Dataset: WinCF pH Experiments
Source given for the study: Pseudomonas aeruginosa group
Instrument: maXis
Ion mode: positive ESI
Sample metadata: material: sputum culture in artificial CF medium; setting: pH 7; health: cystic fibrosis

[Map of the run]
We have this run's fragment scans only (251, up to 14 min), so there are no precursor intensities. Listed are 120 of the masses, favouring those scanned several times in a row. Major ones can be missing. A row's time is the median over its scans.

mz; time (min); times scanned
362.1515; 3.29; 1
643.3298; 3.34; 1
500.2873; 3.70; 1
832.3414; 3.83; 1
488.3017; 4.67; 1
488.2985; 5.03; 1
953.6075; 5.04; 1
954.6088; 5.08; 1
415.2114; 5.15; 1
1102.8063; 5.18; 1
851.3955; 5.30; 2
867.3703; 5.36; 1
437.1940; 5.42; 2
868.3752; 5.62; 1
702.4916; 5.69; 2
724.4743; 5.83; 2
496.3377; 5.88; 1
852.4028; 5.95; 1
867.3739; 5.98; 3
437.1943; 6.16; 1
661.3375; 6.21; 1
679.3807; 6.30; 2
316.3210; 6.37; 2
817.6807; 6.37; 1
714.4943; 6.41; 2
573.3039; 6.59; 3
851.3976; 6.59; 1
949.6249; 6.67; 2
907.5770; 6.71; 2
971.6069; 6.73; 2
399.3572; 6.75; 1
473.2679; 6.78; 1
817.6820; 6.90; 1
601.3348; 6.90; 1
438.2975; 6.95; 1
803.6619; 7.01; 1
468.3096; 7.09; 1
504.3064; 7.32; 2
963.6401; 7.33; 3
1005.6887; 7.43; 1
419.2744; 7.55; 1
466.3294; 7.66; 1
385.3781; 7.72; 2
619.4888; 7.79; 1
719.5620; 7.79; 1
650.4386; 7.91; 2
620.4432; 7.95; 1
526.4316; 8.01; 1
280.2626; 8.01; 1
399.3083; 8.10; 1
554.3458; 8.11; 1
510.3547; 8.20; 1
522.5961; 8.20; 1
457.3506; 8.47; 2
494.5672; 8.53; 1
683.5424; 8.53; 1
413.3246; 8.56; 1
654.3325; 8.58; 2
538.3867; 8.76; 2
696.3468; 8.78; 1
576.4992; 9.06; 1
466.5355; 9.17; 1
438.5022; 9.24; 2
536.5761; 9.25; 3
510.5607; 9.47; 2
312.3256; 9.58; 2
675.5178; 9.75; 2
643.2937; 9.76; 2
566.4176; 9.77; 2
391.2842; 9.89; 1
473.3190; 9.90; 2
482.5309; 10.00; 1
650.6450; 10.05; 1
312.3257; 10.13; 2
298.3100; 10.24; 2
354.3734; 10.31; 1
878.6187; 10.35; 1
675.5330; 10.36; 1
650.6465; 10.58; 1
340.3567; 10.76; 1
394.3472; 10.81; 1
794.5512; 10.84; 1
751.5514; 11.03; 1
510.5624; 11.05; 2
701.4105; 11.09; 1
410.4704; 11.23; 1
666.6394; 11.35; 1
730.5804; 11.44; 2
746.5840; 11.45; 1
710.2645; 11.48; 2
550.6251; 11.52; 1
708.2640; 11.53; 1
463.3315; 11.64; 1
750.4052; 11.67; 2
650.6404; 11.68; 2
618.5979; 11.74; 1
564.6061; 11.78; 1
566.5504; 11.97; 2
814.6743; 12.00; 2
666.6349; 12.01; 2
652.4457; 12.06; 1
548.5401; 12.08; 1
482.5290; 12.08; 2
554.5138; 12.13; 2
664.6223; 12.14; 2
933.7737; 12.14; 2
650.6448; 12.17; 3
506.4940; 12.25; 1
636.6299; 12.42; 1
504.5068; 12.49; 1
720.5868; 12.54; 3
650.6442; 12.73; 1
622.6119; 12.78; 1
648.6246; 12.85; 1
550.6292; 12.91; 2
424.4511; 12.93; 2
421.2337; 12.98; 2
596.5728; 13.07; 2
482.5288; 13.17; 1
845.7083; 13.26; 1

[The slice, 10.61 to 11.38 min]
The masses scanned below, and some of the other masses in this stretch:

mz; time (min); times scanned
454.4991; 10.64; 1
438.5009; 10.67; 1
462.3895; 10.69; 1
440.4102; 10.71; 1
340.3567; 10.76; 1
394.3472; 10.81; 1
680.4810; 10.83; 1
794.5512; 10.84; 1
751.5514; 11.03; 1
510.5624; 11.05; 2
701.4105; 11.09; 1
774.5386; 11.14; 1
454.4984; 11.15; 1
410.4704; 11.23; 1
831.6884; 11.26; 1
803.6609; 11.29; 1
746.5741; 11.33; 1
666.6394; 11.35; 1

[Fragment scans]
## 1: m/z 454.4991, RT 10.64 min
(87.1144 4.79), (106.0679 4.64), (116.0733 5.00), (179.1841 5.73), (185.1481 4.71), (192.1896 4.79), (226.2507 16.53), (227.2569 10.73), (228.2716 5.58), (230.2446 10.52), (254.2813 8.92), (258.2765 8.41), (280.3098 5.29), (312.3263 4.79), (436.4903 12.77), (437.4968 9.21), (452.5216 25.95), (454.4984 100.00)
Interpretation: The ion is C30H64NO+. This scan alone may not settle the call.

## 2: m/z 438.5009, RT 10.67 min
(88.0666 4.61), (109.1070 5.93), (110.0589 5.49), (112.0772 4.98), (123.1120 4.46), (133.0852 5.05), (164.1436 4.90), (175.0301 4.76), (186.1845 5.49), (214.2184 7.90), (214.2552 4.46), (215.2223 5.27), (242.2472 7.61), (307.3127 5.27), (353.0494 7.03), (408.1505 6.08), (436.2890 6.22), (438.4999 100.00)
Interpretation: Tentative composition C30H64N+. This scan alone may not settle the call.

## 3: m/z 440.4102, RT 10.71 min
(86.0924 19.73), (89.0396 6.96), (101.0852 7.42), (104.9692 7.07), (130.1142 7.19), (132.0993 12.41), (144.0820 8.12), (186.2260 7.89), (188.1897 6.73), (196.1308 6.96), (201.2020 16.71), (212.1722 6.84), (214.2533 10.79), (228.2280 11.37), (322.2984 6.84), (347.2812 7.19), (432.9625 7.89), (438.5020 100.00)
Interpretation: Tentative composition C27H54NO3+. Much of the strong signal is not assigned to this ion.

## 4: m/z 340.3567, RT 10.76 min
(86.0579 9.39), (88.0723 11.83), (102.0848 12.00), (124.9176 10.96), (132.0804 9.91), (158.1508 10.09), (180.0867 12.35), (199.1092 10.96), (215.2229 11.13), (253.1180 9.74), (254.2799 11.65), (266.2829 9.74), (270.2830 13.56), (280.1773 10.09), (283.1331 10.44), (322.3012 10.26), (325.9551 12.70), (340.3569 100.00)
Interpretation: Tentative composition C22H46NO+. This scan alone may not settle the call.

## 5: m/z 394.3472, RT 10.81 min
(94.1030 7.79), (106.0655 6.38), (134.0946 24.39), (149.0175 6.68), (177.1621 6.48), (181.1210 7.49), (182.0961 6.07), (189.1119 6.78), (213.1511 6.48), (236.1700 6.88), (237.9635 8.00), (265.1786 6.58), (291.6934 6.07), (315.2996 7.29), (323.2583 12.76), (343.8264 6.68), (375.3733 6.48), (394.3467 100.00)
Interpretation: The ion is C28H44N+. This scan alone may not settle the call.

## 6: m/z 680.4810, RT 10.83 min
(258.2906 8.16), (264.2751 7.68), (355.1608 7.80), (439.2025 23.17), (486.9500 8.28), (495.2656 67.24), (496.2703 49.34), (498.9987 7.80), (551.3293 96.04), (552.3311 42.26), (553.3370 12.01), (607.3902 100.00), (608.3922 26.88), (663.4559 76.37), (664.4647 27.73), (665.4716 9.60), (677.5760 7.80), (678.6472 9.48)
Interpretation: [M+NH4]+ of C42H63O4P, probably Tris(2,4-di-tert-butylphenyl)phosphate, CC(C)(C)c1ccc(OP(=O)(Oc2ccc(C(C)(C)C)cc2C(C)(C)C)Oc2ccc(C(C)(C)C)cc2C(C)(C)C)c(C(C)(C)C)c1. Likely class: Organic phosphoric acids and derivatives.
Chance of each structure for C42H63O4P [M+NH4]+: Tris(2,4-di-tert-butylphenyl)phosphate, CC(C)(C)c1ccc(OP(=O)(Oc2ccc(C(C)(C)C)cc2C(C)(C)C)Oc2ccc(C(C)(C)C)cc2C(C)(C)C)c(C(C)(C)C)c1 0.82; not listed 0.18
Annotated peaks: 664.4647 = C42H65O4P+•; 663.4559 = C42H64O4P+ (loss of NH3); 607.3902 = C38H56O4P+ (loss of C4H11N); 551.3293 = C34H48O4P+; 496.2703 = C30H41O4P+•; 495.2656 = C30H40O4P+; 439.2025 = C26H32O4P+

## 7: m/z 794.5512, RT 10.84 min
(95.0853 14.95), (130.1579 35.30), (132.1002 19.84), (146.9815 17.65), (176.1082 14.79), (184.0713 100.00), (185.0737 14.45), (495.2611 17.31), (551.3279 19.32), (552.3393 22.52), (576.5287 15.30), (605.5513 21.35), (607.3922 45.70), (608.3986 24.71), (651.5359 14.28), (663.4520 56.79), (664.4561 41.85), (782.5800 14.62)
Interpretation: Fragments with one fitting formula: 130.1579 C8H20N+, 95.0853 C7H11+. No confident formula. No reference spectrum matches.

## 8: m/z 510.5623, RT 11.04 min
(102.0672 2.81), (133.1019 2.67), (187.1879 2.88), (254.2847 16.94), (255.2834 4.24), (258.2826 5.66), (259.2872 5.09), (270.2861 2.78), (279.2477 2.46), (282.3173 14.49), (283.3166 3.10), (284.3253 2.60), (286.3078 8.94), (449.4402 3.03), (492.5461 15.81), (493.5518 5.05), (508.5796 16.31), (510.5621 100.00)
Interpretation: Tentative composition C34H72NO+.

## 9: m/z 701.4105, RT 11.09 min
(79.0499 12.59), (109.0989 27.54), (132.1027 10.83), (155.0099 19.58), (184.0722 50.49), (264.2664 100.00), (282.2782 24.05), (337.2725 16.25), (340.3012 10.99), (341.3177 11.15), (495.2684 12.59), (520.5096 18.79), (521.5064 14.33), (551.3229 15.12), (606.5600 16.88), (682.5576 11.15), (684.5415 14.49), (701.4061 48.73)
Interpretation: Fragments with one fitting formula: 132.1027 C6H14NO2+. No confident formula. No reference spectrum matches.

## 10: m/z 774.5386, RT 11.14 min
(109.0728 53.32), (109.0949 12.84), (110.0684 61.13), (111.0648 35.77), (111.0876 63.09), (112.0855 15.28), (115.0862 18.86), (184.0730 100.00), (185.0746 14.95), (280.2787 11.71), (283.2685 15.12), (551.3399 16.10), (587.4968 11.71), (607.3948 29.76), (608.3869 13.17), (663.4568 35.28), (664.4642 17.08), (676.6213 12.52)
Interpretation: Tentative composition C43H78NNaO7P+. This ion alone may not settle the call.

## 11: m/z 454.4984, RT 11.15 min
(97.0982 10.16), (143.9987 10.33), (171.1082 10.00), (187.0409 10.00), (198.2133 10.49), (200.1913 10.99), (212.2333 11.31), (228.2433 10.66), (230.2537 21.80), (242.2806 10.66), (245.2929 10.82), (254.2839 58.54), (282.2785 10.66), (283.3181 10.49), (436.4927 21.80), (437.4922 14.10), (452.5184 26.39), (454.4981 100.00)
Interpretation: Tentative composition C30H64NO+.

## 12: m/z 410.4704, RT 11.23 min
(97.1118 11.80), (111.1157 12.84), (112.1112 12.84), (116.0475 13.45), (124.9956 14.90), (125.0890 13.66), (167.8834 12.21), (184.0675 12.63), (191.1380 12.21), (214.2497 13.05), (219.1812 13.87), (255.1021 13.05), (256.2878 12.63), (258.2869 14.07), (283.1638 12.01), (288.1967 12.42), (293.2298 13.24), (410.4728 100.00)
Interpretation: Tentative composition C28H60N+. This scan alone may not settle the call. Much of the strong signal is not assigned to this ion.

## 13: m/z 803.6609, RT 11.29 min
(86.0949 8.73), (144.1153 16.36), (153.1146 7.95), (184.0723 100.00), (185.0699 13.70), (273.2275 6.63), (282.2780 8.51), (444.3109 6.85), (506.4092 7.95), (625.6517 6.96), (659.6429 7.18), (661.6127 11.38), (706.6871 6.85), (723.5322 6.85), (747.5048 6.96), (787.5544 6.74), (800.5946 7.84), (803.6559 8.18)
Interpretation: Tentative composition C45H92N2O7P+.
Annotated peaks: 803.6559 = C45H92N2O7P+ precursor; 282.2780 = C18H36NO+; 185.0699 = C11H9N2O+

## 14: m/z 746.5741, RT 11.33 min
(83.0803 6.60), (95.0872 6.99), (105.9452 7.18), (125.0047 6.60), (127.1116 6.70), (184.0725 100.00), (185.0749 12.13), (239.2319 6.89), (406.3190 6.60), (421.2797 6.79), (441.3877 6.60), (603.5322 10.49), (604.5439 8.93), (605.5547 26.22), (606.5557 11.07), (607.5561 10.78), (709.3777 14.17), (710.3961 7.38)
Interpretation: Tentative composition C41H81NO8P+. Likely class: Glycerophospholipids.
Annotated peaks: 604.5439 = C35H75NO4P+; 603.5322 = C39H71O4+; 127.1116 = C8H15O+

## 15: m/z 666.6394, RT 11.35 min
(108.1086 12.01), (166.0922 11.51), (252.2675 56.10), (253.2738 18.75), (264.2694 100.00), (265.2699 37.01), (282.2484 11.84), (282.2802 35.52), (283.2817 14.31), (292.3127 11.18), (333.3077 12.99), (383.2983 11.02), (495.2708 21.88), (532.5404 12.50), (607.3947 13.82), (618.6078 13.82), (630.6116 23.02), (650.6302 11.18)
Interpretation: Probably Cer 42:1;O3, C42H83NO4, as [M+H]+.

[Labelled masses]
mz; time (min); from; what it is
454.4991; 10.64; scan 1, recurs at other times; probably C30H64NO+ (perhaps background, or a peak's tail)
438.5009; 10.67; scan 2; tentatively C30H64N+
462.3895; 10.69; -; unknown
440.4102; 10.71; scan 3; tentatively C27H54NO3+ (the spectrum may be mixed)
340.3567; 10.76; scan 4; tentatively C22H46NO+
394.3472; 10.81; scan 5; probably C28H44N+
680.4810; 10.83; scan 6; likely Tris(2,4-di-tert-butylphenyl)phosphate, C42H63O4P [M+NH4]+, usually a lab contaminant
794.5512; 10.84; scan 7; unknown
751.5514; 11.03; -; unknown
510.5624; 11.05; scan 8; tentatively C34H72NO+
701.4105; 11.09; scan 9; unknown
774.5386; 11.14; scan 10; tentatively C43H78NNaO7P+
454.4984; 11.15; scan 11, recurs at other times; tentatively C30H64NO+ (perhaps background, or a peak's tail)
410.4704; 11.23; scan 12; tentatively C28H60N+ (the spectrum may be mixed)
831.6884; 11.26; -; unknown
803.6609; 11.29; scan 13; tentatively C45H92N2O7P+
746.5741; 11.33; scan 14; tentatively C41H81NO8P+
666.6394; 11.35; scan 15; likely Cer 42:1;O3, C42H83NO4 [M+H]+